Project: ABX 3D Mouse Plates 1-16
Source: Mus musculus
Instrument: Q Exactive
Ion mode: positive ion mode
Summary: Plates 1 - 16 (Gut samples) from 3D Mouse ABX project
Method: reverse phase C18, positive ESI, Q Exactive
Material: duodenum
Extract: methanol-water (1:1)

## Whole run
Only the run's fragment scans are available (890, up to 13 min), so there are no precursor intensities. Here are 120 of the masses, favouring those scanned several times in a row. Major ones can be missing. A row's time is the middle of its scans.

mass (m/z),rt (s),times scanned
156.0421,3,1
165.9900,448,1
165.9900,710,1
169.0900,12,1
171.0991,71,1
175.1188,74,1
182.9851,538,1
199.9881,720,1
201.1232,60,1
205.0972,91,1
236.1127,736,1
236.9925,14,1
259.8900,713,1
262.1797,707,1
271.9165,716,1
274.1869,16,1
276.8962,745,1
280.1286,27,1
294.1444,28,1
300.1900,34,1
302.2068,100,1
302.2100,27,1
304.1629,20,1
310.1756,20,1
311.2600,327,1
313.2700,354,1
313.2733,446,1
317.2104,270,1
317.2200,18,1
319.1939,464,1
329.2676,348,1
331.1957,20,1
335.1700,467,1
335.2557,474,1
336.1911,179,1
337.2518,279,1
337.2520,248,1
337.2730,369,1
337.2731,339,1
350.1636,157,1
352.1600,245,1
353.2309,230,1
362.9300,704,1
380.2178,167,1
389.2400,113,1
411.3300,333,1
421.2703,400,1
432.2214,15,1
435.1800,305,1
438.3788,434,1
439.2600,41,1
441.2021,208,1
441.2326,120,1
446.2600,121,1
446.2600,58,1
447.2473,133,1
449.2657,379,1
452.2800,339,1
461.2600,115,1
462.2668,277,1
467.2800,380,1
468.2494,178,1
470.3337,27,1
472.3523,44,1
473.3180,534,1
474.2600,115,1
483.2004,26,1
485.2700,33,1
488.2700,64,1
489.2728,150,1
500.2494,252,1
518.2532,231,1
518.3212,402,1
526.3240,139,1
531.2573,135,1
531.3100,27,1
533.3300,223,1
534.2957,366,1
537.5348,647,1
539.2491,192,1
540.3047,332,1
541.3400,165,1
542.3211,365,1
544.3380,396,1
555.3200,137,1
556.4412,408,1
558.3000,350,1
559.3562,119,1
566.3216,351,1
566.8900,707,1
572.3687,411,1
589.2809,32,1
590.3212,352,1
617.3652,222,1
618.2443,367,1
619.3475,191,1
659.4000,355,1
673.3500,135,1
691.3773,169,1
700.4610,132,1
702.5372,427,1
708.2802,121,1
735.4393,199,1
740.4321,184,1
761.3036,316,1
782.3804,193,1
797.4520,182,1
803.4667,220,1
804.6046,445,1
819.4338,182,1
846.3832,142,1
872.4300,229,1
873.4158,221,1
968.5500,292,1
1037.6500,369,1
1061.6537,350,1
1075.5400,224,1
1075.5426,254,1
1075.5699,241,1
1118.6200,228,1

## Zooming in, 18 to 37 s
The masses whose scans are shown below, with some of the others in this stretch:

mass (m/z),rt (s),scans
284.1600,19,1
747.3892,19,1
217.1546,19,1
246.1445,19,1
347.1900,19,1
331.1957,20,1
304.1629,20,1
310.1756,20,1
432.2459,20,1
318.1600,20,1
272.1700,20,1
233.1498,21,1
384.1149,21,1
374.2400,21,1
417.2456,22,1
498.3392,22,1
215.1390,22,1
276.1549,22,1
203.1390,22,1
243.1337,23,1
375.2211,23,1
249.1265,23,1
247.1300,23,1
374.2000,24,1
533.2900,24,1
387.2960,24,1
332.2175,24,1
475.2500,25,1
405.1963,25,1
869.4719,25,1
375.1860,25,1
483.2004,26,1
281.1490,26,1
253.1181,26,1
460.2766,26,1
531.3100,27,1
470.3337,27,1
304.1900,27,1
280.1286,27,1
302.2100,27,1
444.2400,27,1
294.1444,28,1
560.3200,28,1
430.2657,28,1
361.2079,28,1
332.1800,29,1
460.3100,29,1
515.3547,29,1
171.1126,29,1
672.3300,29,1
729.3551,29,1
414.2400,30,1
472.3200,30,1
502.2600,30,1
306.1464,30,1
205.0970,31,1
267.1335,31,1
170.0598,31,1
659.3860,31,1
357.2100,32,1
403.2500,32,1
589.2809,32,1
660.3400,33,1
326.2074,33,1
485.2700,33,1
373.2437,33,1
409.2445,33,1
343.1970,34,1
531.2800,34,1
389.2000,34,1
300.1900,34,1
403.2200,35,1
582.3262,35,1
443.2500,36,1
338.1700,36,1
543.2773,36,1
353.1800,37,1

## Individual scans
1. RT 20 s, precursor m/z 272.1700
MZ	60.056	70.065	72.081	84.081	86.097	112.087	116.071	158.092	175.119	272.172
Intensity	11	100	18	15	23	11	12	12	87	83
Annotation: Ion C11H22N5O3+, likely [M+H]+ of C11H21N5O3; structure open. Estimated probability 0.95.
Peak assignments:
- m/z 70.065 C4H8N+
- m/z 72.081 C4H10N+
- m/z 84.081 C5H10N+
- m/z 86.097 C5H12N+
- m/z 112.087 C5H10N3+
- m/z 116.071 C5H10NO2+
- m/z 158.092 C6H12N3O2+
- m/z 175.119 C6H15N4O2+ (loss of C5H7NO)
- m/z 272.172 C11H22N5O3+ (precursor)

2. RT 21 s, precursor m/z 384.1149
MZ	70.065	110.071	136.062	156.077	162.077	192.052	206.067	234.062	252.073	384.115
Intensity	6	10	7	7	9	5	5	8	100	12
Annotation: [M+H]+ of S-N6-succinyladenosine (C14H17N5O8); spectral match. O=C(O)CC(Nc1ncnc2c1ncn2C1OC(CO)C(O)C1O)C(=O)O.
Peak assignments:
- m/z 136.062 C5H6N5+ protonated adenine
- m/z 162.077 C7H8N5+
- m/z 192.052 C7H6N5O2+
- m/z 206.067 C8H8N5O2+
- m/z 234.062 C9H8N5O3+
- m/z 252.073 C9H10N5O4+ (*n1cnc2c(NC(CC(=O)O)C(=O)O)ncnc21)
- m/z 384.115 C14H18N5O8+ (precursor)

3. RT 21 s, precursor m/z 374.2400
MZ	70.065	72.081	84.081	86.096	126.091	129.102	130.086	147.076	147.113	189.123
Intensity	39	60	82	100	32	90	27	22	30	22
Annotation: Tentative composition C16H32N5O5+. Estimated probability 0.72.
Peak assignments:
- m/z 70.065 C4H8N+
- m/z 72.081 C4H10N+
- m/z 84.081 C5H10N+
- m/z 86.096 C5H12N+
- m/z 126.091 C7H12NO+
- m/z 130.086 C6H12NO2+
- m/z 147.076 C5H11N2O3+
- m/z 147.113 C6H15N2O2+
- m/z 189.123 C8H17N2O3+

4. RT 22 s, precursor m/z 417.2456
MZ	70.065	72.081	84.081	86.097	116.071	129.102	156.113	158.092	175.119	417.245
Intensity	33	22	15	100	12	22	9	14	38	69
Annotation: Ion C17H33N6O6+, likely [M+H]+ of C17H32N6O6; structure open. Estimated probability 0.97. Class: Polypeptides.
Peak assignments:
- m/z 70.065 C4H8N+
- m/z 72.081 C4H10N+
- m/z 84.081 C5H10N+
- m/z 86.097 C5H12N+
- m/z 116.071 C5H10NO2+
- m/z 156.113 C7H14N3O+
- m/z 158.092 C6H12N3O2+
- m/z 175.119 C6H15N4O2+
- m/z 417.245 C17H33N6O6+ (precursor)

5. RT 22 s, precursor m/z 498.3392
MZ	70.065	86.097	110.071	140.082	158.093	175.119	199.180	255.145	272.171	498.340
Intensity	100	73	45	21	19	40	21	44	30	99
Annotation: Composition C23H44N7O5+; not identified further. Estimated probability 1.00. Class: Polypeptides.
Peak assignments:
- m/z 70.065 C4H8N+
- m/z 86.097 C5H12N+
- m/z 110.071 C5H8N3+
- m/z 140.082 C6H10N3O+
- m/z 158.093 C6H12N3O2+
- m/z 175.119 C6H15N4O2+
- m/z 199.180 C11H23N2O+
- m/z 255.145 C11H19N4O3+
- m/z 272.171 C11H22N5O3+
- m/z 498.340 C23H44N7O5+ (precursor)

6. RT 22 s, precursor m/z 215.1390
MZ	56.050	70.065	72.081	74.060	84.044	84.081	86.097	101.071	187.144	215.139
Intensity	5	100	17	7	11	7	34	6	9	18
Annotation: Ion C10H19N2O3+, likely [M+H]+ of C10H18N2O3; structure open. Estimated probability 0.91.
Ranked candidates for C10H18N2O3 [M+H]+:
- 11% H-Pro-Val-OH, CC(C)C(NC(=O)C1CCCN1)C(=O)O
- 89% other
Peak assignments:
- m/z 56.050 C3H6N+
- m/z 70.065 C4H8N+
- m/z 72.081 C4H10N+
- m/z 74.060 C3H8NO+
- m/z 84.044 C4H6NO+
- m/z 84.081 C5H10N+
- m/z 86.097 C5H12N+
- m/z 101.071 C4H9N2O+
- m/z 187.144 C9H19N2O2+ (loss of CO)
- m/z 215.139 C10H19N2O3+ (precursor)

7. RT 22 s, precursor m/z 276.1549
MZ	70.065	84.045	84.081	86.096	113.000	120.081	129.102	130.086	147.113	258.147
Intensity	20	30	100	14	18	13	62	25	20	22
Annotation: Ion C11H22N3O5+, likely [M+H]+ of C11H21N3O5; structure open. Estimated probability 0.98.
Ranked candidates for C11H21N3O5 [M+H]+:
- 44% H-Glu-Lys-OH, NCCCCC(NC(=O)C(N)CCC(=O)O)C(=O)O
- 20% gamma-Glutamyllysine, NCCCCC(NC(=O)CCC(N)C(=O)O)C(=O)O
- 11% lysylglutamic acid, NCCCCC(N)C(=O)NC(CCC(=O)O)C(=O)O
- 25% other
Peak assignments:
- m/z 70.065 C4H8N+
- m/z 84.045 C4H6NO+
- m/z 84.081 C5H10N+
- m/z 86.096 C5H12N+
- m/z 120.081 C8H10N+
- m/z 130.086 C6H12NO2+
- m/z 147.113 C6H15N2O2+

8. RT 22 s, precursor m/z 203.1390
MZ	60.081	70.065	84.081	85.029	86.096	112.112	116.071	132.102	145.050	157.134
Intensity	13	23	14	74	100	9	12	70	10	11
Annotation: Ion C9H19N2O3+, likely [M+H]+ of C9H18N2O3; structure open. Estimated probability 0.94. Class: Carboxylic acids and derivatives.
Ranked candidates for C9H18N2O3 [M+H]+:
- 13% Ala-Ile, CCC(C)C(NC(=O)C(C)N)C(=O)O
- 4% Ala-Leu, CC(C)CC(NC(=O)C(C)N)C(=O)O
- 83% other
Peak assignments:
- m/z 60.081 C3H10N+
- m/z 70.065 C4H8N+
- m/z 84.081 C5H10N+
- m/z 85.029 C4H5O2+
- m/z 86.096 C5H12N+
- m/z 112.112 C7H14N+ (loss of C2H5NO3)
- m/z 116.071 C5H10NO2+ (loss of C4H9NO)
- m/z 132.102 C6H14NO2+ (loss of C3H5NO)
- m/z 157.134 C8H17N2O+ (loss of CH2O2)

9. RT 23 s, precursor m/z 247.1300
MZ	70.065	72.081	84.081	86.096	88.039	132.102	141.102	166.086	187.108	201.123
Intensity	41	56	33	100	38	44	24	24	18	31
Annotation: Ion C10H19N2O5+, likely [M+H]+ of C10H18N2O5; structure open. Estimated probability 0.97.
Peak assignments:
- m/z 70.065 C4H8N+
- m/z 72.081 C4H10N+
- m/z 84.081 C5H10N+
- m/z 86.096 C5H12N+
- m/z 88.039 C3H6NO2+
- m/z 132.102 C6H14NO2+
- m/z 141.102 C7H13N2O+
- m/z 166.086 C9H12NO2+
- m/z 187.108 C8H15N2O3+ (loss of C2H4O2)
- m/z 201.123 C9H17N2O3+ (loss of CH2O2)

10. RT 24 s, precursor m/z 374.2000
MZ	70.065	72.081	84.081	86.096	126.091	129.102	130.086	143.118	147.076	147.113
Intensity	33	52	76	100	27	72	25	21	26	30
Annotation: By mass alone: 147.113 C6H15N2O2+, 147.076 C5H11N2O3+, 143.118 C7H15N2O+, 130.086 C6H12NO2+, 126.091 C7H12NO+, 86.096 C5H12N+, 84.081 C5H10N+, 72.081 C4H10N+, 70.065 C4H8N+. Often a marker: 86.096 (leucine or isoleucine immonium), 84.081 (lysine or pipecolate immonium), 70.065 (proline immonium); isomers are possible. No formula scored well. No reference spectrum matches.

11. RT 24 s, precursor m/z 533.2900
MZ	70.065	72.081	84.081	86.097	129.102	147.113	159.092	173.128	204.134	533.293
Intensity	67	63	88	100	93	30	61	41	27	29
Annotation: Tentative composition C22H41N6O9+. This ion alone may not settle the call. Estimated probability 0.62.
Peak assignments:
- m/z 70.065 C4H8N+
- m/z 72.081 C4H10N+
- m/z 84.081 C5H10N+
- m/z 86.097 C5H12N+
- m/z 147.113 C6H15N2O2+
- m/z 159.092 C10H11N2+
- m/z 173.128 C8H17N2O2+
- m/z 204.134 C8H18N3O3+
- m/z 533.293 C22H41N6O9+ (precursor)

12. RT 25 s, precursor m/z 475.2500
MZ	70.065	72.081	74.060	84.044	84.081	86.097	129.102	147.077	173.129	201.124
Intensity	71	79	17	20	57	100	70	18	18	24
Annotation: Ion C19H35N6O8+, likely [M+H]+ of C19H34N6O8; structure open. A better scan would help confirm this. Estimated probability 0.89.
Peak assignments:
- m/z 70.065 C4H8N+
- m/z 72.081 C4H10N+
- m/z 74.060 C3H8NO+
- m/z 84.044 C4H6NO+
- m/z 84.081 C5H10N+
- m/z 86.097 C5H12N+
- m/z 147.077 C5H11N2O3+
- m/z 173.129 C8H17N2O2+
- m/z 201.124 C9H17N2O3+

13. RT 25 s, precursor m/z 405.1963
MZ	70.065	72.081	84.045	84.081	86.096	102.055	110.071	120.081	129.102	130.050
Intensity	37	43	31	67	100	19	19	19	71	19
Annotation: Ion C16H29N4O8+, likely [M+H]+ of C16H28N4O8; structure open. Estimated probability 0.87.
Peak assignments:
- m/z 70.065 C4H8N+
- m/z 72.081 C4H10N+
- m/z 84.045 C4H6NO+
- m/z 84.081 C5H10N+
- m/z 86.096 C5H12N+
- m/z 102.055 C4H8NO2+
- m/z 110.071 C5H8N3+
- m/z 120.081 C8H10N+
- m/z 130.050 C5H8NO3+

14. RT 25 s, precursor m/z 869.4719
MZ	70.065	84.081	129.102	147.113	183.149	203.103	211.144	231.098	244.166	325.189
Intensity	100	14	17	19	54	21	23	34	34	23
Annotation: Tentatively CC(C)CC(NC(=O)C1CCCN1C(=O)C(C)NC(=O)C(CCC(=O)O)NC(=O)C(N)C(C)O)C(=O)NC(CC(N)=O)C(=O)N1CCCC1C(=O)NC(CCCCN)C(=O)O or a related isomer (C38H64N10O13, [M+H]+). Estimated probability 0.50.
Ranked candidates for C38H64N10O13 [M+H]+:
- 26% CC(C)CC(NC(=O)C1CCCN1C(=O)C(C)NC(=O)C(CCC(=O)O)NC(=O)C(N)C(C)O)C(=O)NC(CC(N)=O)C(=O)N1CCCC1C(=O)NC(CCCCN)C(=O)O
- 3% CCC(C)C(NC(=O)C1CCCN1C(=O)C(C)NC(=O)C(CCC(=O)O)NC(=O)C(N)C(C)O)C(=O)NC(CC(N)=O)C(=O)N1CCCC1C(=O)NC(CCCCN)C(=O)O (in silico)
- 71% other
Peak assignments:
- m/z 70.065 C4H8N+
- m/z 84.081 C5H10N+
- m/z 147.113 C6H15N2O2+
- m/z 183.149 C10H19N2O+
- m/z 203.103 C8H15N2O4+
- m/z 211.144 C11H19N2O2+
- m/z 244.166 C11H22N3O3+
- m/z 325.189 C16H21N8+

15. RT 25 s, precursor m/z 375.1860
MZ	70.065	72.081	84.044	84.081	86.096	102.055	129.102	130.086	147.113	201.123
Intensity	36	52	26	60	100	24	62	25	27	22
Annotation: Tentatively Asn-Glu-Ile, CCC(C)C(NC(=O)C(CCC(=O)O)NC(=O)C(N)CC(N)=O)C(=O)O or a related isomer (C15H26N4O7, [M+H]+). Estimated probability 0.51.
Peak assignments:
- m/z 70.065 C4H8N+
- m/z 72.081 C4H10N+
- m/z 84.044 C4H6NO+
- m/z 84.081 C5H10N+
- m/z 86.096 C5H12N+
- m/z 102.055 C4H8NO2+
- m/z 130.086 C6H12NO2+
- m/z 147.113 C6H15N2O2+
- m/z 201.123 C9H17N2O3+

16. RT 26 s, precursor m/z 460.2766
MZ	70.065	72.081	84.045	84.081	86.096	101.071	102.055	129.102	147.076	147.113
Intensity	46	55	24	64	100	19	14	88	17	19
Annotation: Ion C20H38N5O7+, likely [M+H]+ of C20H37N5O7; structure open. A better scan would help confirm this. Estimated probability 0.80.
Peak assignments:
- m/z 70.065 C4H8N+
- m/z 72.081 C4H10N+
- m/z 84.045 C4H6NO+
- m/z 84.081 C5H10N+
- m/z 86.096 C5H12N+
- m/z 101.071 C4H9N2O+
- m/z 102.055 C4H8NO2+
- m/z 147.076 C5H11N2O3+
- m/z 147.113 C6H15N2O2+

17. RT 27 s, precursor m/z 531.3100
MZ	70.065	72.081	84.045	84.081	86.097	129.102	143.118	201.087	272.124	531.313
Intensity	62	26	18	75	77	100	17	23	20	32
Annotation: Tentative composition C26H47N2O7S+. The call may need more than this one scan. Estimated probability 0.73.
Ranked candidates for C26H43NO7S [M+NH4]+:
- 8% CC(CCC(=O)NCCS(=O)(=O)O)C1CCC2C3C(=O)C(O)C4CC(O)CCC4(C)C3CCC12C (in silico)
- 6% 7-oxo-taurodeoxycholate, CC(CCC(=O)NCCS(=O)(=O)O)C1CCC2C3C(=O)CC4CC(O)CCC4(C)C3CC(O)C12C
- 86% other
Peak assignments:
- m/z 70.065 C4H8N+
- m/z 72.081 C4H10N+
- m/z 84.045 C4H6NO+
- m/z 84.081 C5H10N+
- m/z 86.097 C5H12N+
- m/z 143.118 C7H15N2O+
- m/z 201.087 C8H13N2O4+
- m/z 272.124 C17H20OS+•
- m/z 531.313 C26H47N2O7S+ (precursor)

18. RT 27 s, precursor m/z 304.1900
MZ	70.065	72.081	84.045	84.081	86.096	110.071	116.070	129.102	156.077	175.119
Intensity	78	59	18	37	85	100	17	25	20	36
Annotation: By mass alone: 116.070 C5H10NO2+, 110.071 C5H8N3+, 86.096 C5H12N+, 84.081 C5H10N+, 84.045 C4H6NO+, 72.081 C4H10N+, 70.065 C4H8N+. Often a marker: 110.071 (histidine immonium), 86.096 (leucine or isoleucine immonium), 84.081 (lysine or pipecolate immonium); isomers are possible. No formula scored well. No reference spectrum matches.

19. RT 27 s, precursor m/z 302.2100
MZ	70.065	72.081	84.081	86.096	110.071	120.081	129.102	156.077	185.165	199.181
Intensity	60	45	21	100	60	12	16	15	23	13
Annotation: By mass alone: 120.081 C8H10N+, 110.071 C5H8N3+, 86.096 C5H12N+, 84.081 C5H10N+, 72.081 C4H10N+, 70.065 C4H8N+. Often a marker: 110.071 (histidine immonium), 86.096 (leucine or isoleucine immonium), 84.081 (lysine or pipecolate immonium); isomers are possible. No formula scored well. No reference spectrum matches.

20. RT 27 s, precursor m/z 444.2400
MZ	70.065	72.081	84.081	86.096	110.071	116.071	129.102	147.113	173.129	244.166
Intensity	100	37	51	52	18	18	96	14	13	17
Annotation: By mass alone: 173.129 C8H17N2O2+, 147.113 C6H15N2O2+, 116.071 C5H10NO2+, 110.071 C5H8N3+, 86.096 C5H12N+, 84.081 C5H10N+, 72.081 C4H10N+, 70.065 C4H8N+. Often a marker: 110.071 (histidine immonium), 86.096 (leucine or isoleucine immonium), 84.081 (lysine or pipecolate immonium); isomers are possible. No formula scored well. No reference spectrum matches.

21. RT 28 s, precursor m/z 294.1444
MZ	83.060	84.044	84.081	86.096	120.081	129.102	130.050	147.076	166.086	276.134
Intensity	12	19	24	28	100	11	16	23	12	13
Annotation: Tentatively Gln-Phe, NC(=O)CCC(N)C(=O)NC(Cc1ccccc1)C(=O)O or a related isomer (C14H19N3O4, [M+H]+). Estimated probability 0.52.
Ranked candidates for C14H19N3O4 [M+H]+:
- 42% Gln-Phe, NC(=O)CCC(N)C(=O)NC(Cc1ccccc1)C(=O)O
- 3% Phe-Gln, NC(=O)CCC(NC(=O)C(N)Cc1ccccc1)C(=O)O
- 55% other
Peak assignments:
- m/z 83.060 C4H7N2+
- m/z 84.044 C4H6NO+
- m/z 84.081 C5H10N+
- m/z 86.096 C5H12N+
- m/z 120.081 C8H10N+
- m/z 130.050 C5H8NO3+
- m/z 147.076 C5H11N2O3+
- m/z 166.086 C9H12NO2+
- m/z 276.134 C14H18N3O3+ (loss of H2O)

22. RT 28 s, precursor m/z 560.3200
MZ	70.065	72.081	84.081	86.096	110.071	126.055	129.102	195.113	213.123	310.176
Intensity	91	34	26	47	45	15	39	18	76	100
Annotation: Ion C27H42N7O6+, likely [M+H]+ of C27H41N7O6; structure open. Estimated probability 0.79.
Peak assignments:
- m/z 70.065 C4H8N+
- m/z 72.081 C4H10N+
- m/z 84.081 C5H10N+
- m/z 86.096 C5H12N+
- m/z 110.071 C5H8N3+
- m/z 126.055 C6H8NO2+
- m/z 195.113 C10H15N2O2+
- m/z 213.123 C10H17N2O3+
- m/z 310.176 C15H24N3O4+

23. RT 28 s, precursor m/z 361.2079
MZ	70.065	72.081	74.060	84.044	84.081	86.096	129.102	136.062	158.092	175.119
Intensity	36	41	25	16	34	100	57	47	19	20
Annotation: Tentative composition C15H29N4O6+. Estimated probability 0.57.
Peak assignments:
- m/z 70.065 C4H8N+
- m/z 72.081 C4H10N+
- m/z 74.060 C3H8NO+
- m/z 84.044 C4H6NO+
- m/z 84.081 C5H10N+
- m/z 86.096 C5H12N+
- m/z 158.092 C6H12N3O2+
- m/z 175.119 C6H15N4O2+

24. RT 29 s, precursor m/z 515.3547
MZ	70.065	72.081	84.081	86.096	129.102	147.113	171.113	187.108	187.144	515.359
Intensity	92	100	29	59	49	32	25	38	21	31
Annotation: Ion C24H47N6O6+, likely [M+H]+ of C24H46N6O6; structure open. Estimated probability 0.80. Class: Polypeptides.
Peak assignments:
- m/z 70.065 C4H8N+
- m/z 72.081 C4H10N+
- m/z 84.081 C5H10N+
- m/z 86.096 C5H12N+
- m/z 147.113 C6H15N2O2+
- m/z 171.113 C8H15N2O2+
- m/z 187.108 C8H15N2O3+
- m/z 187.144 C9H19N2O2+
- m/z 515.359 C24H47N6O6+ (precursor)

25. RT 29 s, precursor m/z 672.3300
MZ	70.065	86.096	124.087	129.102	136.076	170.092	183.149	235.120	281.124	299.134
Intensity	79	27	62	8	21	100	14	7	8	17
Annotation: By mass alone: 170.092 C7H12N3O2+, 136.076 C8H10NO+, 124.087 C6H10N3+, 86.096 C5H12N+, 70.065 C4H8N+. Often a marker: 136.076 (tyrosine immonium), 86.096 (leucine or isoleucine immonium), 70.065 (proline immonium); isomers are possible. No formula scored well. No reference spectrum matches.

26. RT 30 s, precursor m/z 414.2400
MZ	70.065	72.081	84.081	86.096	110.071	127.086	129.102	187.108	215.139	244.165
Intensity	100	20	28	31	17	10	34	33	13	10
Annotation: By mass alone: 127.086 C6H11N2O+, 110.071 C5H8N3+, 86.096 C5H12N+, 84.081 C5H10N+, 72.081 C4H10N+, 70.065 C4H8N+. Often a marker: 110.071 (histidine immonium), 86.096 (leucine or isoleucine immonium), 84.081 (lysine or pipecolate immonium); isomers are possible. Ranked ion formulas (unconfirmed): C23H32N3O4+, score 0.09. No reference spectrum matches.

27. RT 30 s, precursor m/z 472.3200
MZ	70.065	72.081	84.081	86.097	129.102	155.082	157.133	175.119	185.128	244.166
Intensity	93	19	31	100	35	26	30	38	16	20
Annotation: By mass alone: 157.133 C8H17N2O+, 155.082 C7H11N2O2+, 86.097 C5H12N+, 84.081 C5H10N+, 72.081 C4H10N+, 70.065 C4H8N+. Often a marker: 86.097 (leucine or isoleucine immonium), 84.081 (lysine or pipecolate immonium), 70.065 (proline immonium); isomers are possible. No formula scored well. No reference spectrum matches.

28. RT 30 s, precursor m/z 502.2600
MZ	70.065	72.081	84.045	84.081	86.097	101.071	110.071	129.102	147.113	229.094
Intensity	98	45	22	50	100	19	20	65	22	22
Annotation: By mass alone: 147.113 C6H15N2O2+, 110.071 C5H8N3+, 101.071 C4H9N2O+, 86.097 C5H12N+, 84.081 C5H10N+, 84.045 C4H6NO+, 72.081 C4H10N+, 70.065 C4H8N+. Often a marker: 110.071 (histidine immonium), 84.081 (lysine or pipecolate immonium), 84.045 (glutamate or glutamine fragment); isomers are possible. No formula scored well. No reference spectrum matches.

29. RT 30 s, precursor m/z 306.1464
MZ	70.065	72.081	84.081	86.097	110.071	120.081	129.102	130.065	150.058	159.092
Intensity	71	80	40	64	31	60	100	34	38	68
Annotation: Tentative composition C15H20N3O4+. Estimated probability 0.64.
Peak assignments:
- m/z 70.065 C4H8N+
- m/z 72.081 C4H10N+
- m/z 84.081 C5H10N+
- m/z 86.097 C5H12N+
- m/z 110.071 C5H8N3+
- m/z 120.081 C8H10N+
- m/z 130.065 C9H8N+
- m/z 159.092 C10H11N2+

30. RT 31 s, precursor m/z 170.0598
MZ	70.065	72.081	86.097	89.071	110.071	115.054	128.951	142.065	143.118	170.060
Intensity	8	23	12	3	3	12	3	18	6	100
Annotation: Composition C11H8NO+; not identified further.

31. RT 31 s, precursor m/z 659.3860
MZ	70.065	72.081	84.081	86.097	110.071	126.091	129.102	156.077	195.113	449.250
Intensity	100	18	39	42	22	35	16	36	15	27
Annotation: By mass alone: 156.077 C6H10N3O2+, 126.091 C7H12NO+, 110.071 C5H8N3+, 86.097 C5H12N+, 84.081 C5H10N+, 72.081 C4H10N+, 70.065 C4H8N+. Often a marker: 110.071 (histidine immonium), 86.097 (leucine or isoleucine immonium), 84.081 (lysine or pipecolate immonium); isomers are possible. Ranked ion formulas (unconfirmed): C31H55N4O11+, score 0.17. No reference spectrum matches.

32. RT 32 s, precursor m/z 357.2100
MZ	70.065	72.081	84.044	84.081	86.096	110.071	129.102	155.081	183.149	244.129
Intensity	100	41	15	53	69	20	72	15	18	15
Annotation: Ion C16H29N4O5+, likely [M+H]+ of C16H28N4O5; structure open. Estimated probability 0.71.
Peak assignments:
- m/z 70.065 C4H8N+
- m/z 72.081 C4H10N+
- m/z 84.044 C4H6NO+
- m/z 84.081 C5H10N+
- m/z 86.096 C5H12N+
- m/z 110.071 C5H8N3+
- m/z 155.081 C7H11N2O2+
- m/z 183.149 C10H19N2O+
- m/z 244.129 C10H18N3O4+

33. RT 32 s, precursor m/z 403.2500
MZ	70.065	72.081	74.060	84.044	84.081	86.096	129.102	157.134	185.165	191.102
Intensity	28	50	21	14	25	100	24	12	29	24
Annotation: By mass alone: 157.134 C8H17N2O+, 86.096 C5H12N+, 84.081 C5H10N+, 84.044 C4H6NO+, 74.060 C3H8NO+, 72.081 C4H10N+, 70.065 C4H8N+. Often a marker: 86.096 (leucine or isoleucine immonium), 84.081 (lysine or pipecolate immonium), 70.065 (proline immonium); isomers are possible. No formula scored well. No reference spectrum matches.

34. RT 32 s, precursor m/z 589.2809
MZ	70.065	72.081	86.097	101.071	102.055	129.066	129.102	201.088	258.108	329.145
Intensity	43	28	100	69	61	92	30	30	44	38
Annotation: Ion C24H41N6O11+, likely [M+H]+ of C24H40N6O11; structure open. Estimated probability 0.89. Class: Carboxylic acids and derivatives.
Peak assignments:
- m/z 70.065 C4H8N+
- m/z 72.081 C4H10N+
- m/z 86.097 C5H12N+
- m/z 101.071 C4H9N2O+
- m/z 102.055 C4H8NO2+
- m/z 129.066 C5H9N2O2+
- m/z 258.108 C10H16N3O5+

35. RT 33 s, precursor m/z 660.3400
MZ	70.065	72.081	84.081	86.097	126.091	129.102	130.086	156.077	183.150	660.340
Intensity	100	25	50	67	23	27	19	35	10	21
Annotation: Tentative composition C27H47N8O11+. The selected precursor is its M+1 isotope peak. Estimated probability 0.52.

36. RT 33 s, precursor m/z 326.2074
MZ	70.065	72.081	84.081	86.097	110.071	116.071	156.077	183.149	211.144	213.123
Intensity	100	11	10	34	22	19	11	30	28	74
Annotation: Tentatively Ile-Pro-Pro, CCC(C)C(N)C(=O)N1CCCC1C(=O)N1CCCC1C(=O)O or a related isomer (C16H27N3O4, [M+H]+). Estimated probability 0.55.
Peak assignments:
- m/z 70.065 C4H8N+
- m/z 72.081 C4H10N+
- m/z 84.081 C5H10N+
- m/z 86.097 C5H12N+
- m/z 110.071 C5H8N3+
- m/z 116.071 C5H10NO2+
- m/z 156.077 C6H10N3O2+
- m/z 183.149 C10H19N2O+
- m/z 211.144 C11H19N2O2+
- m/z 213.123 C10H17N2O3+

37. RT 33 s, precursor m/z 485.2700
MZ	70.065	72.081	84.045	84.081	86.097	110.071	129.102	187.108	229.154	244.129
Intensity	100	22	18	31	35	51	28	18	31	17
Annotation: Tentative composition C21H37N6O7+. Estimated probability 0.87.
Peak assignments:
- m/z 70.065 C4H8N+
- m/z 72.081 C4H10N+
- m/z 84.045 C4H6NO+
- m/z 84.081 C5H10N+
- m/z 86.097 C5H12N+
- m/z 110.071 C5H8N3+
- m/z 187.108 C8H15N2O3+
- m/z 229.154 C11H21N2O3+
- m/z 244.129 C10H18N3O4+

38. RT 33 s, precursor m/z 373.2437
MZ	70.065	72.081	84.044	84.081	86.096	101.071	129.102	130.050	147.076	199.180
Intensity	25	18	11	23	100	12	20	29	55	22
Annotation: Tentatively Ile-Ile-Gln, CCC(C)C(N)C(=O)NC(C(=O)NC(CCC(N)=O)C(=O)O)C(C)CC or a related isomer (C17H32N4O5, [M+H]+). Estimated probability 0.52.
Ranked candidates for C17H32N4O5 [M+H]+:
- 12% Ile-Ile-Gln, CCC(C)C(N)C(=O)NC(C(=O)NC(CCC(N)=O)C(=O)O)C(C)CC
- 4% Ile-Leu-Gln, CCC(C)C(N)C(=O)NC(CC(C)C)C(=O)NC(CCC(N)=O)C(=O)O
- 3% Leu-Leu-Gln, CC(C)CC(N)C(=O)NC(CC(C)C)C(=O)NC(CCC(N)=O)C(=O)O
- 81% other
Peak assignments:
- m/z 70.065 C4H8N+
- m/z 72.081 C4H10N+
- m/z 84.044 C4H6NO+
- m/z 84.081 C5H10N+
- m/z 86.096 C5H12N+
- m/z 101.071 C4H9N2O+
- m/z 130.050 C5H8NO3+
- m/z 147.076 C5H11N2O3+
- m/z 199.180 C11H23N2O+

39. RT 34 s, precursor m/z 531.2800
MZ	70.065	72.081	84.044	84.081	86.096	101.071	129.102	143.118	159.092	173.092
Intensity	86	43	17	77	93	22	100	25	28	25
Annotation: By mass alone: 173.092 C7H13N2O3+, 159.092 C10H11N2+, 143.118 C7H15N2O+, 101.071 C4H9N2O+, 86.096 C5H12N+, 84.081 C5H10N+, 84.044 C4H6NO+, 72.081 C4H10N+, 70.065 C4H8N+. Often a marker: 159.092 (tryptophan immonium), 86.096 (leucine or isoleucine immonium), 84.081 (lysine or pipecolate immonium); isomers are possible. No formula scored well. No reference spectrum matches.

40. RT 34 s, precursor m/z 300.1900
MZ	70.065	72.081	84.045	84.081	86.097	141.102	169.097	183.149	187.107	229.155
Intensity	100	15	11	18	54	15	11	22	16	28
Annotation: Ion C14H26N3O4+, likely [M+H]+ of C14H25N3O4; structure open. Estimated probability 0.91.
Ranked candidates for C14H25N3O4 [M+H]+:
- 16% Ile-Pro-Ala, CCC(C)C(N)C(=O)N1CCCC1C(=O)NC(C)C(=O)O
- 11% Leu-Pro-Ala, CC(C)CC(N)C(=O)N1CCCC1C(=O)NC(C)C(=O)O
- 73% other
Peak assignments:
- m/z 70.065 C4H8N+
- m/z 72.081 C4H10N+
- m/z 84.045 C4H6NO+
- m/z 84.081 C5H10N+
- m/z 86.097 C5H12N+
- m/z 141.102 C7H13N2O+
- m/z 169.097 C8H13N2O2+
- m/z 183.149 C10H19N2O+
- m/z 187.107 C8H15N2O3+
- m/z 229.155 C11H21N2O3+ (loss of C3H5NO)

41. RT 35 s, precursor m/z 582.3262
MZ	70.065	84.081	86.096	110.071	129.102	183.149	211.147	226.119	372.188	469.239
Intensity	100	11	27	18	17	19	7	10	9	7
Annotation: Ion C26H44N7O8+, likely [M+H]+ of C26H43N7O8; structure open. Estimated probability 0.96.
Peak assignments:
- m/z 70.065 C4H8N+
- m/z 84.081 C5H10N+
- m/z 86.096 C5H12N+
- m/z 110.071 C5H8N3+
- m/z 183.149 C10H19N2O+
- m/z 226.119 C10H16N3O3+
- m/z 372.188 C15H26N5O6+
- m/z 469.239 C20H33N6O7+

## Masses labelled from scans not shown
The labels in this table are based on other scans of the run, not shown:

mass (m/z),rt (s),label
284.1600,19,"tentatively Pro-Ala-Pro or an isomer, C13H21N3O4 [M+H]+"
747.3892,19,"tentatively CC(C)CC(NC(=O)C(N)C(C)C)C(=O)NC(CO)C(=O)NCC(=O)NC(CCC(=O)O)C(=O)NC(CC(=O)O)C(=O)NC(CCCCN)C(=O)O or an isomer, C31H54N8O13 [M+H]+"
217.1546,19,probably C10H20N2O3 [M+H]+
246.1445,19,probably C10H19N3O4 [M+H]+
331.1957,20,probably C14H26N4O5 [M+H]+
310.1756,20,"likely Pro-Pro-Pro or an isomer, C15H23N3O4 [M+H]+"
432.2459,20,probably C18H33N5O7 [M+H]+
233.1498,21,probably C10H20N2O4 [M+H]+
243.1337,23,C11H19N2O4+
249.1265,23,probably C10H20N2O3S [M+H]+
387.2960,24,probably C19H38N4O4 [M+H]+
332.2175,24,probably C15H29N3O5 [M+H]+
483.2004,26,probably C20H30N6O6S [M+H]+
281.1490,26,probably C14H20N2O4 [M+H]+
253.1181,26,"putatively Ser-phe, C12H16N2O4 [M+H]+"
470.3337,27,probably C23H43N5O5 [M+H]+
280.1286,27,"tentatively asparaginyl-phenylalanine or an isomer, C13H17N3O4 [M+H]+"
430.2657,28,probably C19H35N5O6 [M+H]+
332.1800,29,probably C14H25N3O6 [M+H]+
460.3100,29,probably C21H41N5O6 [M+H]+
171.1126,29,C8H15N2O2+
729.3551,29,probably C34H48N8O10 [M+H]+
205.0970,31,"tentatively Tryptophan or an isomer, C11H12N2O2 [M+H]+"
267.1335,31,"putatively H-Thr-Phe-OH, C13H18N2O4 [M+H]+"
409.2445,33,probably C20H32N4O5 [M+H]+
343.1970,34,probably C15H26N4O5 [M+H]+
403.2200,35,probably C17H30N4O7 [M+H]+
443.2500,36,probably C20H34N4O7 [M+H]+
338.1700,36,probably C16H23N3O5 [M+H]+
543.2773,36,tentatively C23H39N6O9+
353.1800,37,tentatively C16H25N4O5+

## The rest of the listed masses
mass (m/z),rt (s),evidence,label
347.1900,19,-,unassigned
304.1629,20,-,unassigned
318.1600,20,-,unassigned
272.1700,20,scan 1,probably C11H21N5O3 [M+H]+
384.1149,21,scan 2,"putatively S-N6-succinyladenosine, C14H17N5O8 [M+H]+"
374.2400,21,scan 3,tentatively C16H32N5O5+
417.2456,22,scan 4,probably C17H32N6O6 [M+H]+
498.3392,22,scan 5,C23H44N7O5+
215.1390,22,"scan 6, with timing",probably [M+H-H2O]+ of the molecule that gives 233.1498 (C10H20N2O4)
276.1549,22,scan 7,probably C11H21N3O5 [M+H]+
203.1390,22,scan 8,probably C9H18N2O3 [M+H]+
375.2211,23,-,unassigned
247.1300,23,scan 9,probably C10H18N2O5 [M+H]+
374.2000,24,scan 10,unassigned
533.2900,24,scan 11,tentatively C22H41N6O9+
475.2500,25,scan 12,probably C19H34N6O8 [M+H]+
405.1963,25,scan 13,probably C16H28N4O8 [M+H]+
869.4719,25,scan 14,"tentatively CC(C)CC(NC(=O)C1CCCN1C(=O)C(C)NC(=O)C(CCC(=O)O)NC(=O)C(N)C(C)O)C(=O)NC(CC(N)=O)C(=O)N1CCCC1C(=O)NC(CCCCN)C(=O)O or an isomer, C38H64N10O13 [M+H]+"
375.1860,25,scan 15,"tentatively Asn-Glu-Ile or an isomer, C15H26N4O7 [M+H]+"
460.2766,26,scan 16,probably C20H37N5O7 [M+H]+
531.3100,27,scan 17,tentatively C26H47N2O7S+
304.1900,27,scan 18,unassigned
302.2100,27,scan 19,unassigned
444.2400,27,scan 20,unassigned
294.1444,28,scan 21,"tentatively Gln-Phe or an isomer, C14H19N3O4 [M+H]+"
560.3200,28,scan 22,probably C27H41N7O6 [M+H]+
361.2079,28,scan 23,tentatively C15H29N4O6+
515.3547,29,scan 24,probably C24H46N6O6 [M+H]+
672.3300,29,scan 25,unassigned
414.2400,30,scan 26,unassigned
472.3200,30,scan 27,unassigned
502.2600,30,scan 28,unassigned
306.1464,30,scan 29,tentatively C15H20N3O4+
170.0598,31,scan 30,probably C11H8NO+
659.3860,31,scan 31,unassigned
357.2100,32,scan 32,probably C16H28N4O5 [M+H]+
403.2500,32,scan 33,unassigned
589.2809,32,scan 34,probably C24H40N6O11 [M+H]+
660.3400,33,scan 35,perhaps an isotope peak of C27H47N8O11+
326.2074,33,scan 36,"tentatively Ile-Pro-Pro or an isomer, C16H27N3O4 [M+H]+"
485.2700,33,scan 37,tentatively C21H37N6O7+
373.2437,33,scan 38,"tentatively Ile-Ile-Gln or an isomer, C17H32N4O5 [M+H]+"
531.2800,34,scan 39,unassigned
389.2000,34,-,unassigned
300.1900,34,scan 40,probably C14H25N3O4 [M+H]+
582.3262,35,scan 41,probably C26H43N7O8 [M+H]+

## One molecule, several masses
- At 21 s, 2 masses probably come from one molecule, C10H20N2O4: 233.1498 [M+H]+ and 215.1390 [M+H-H2O]+.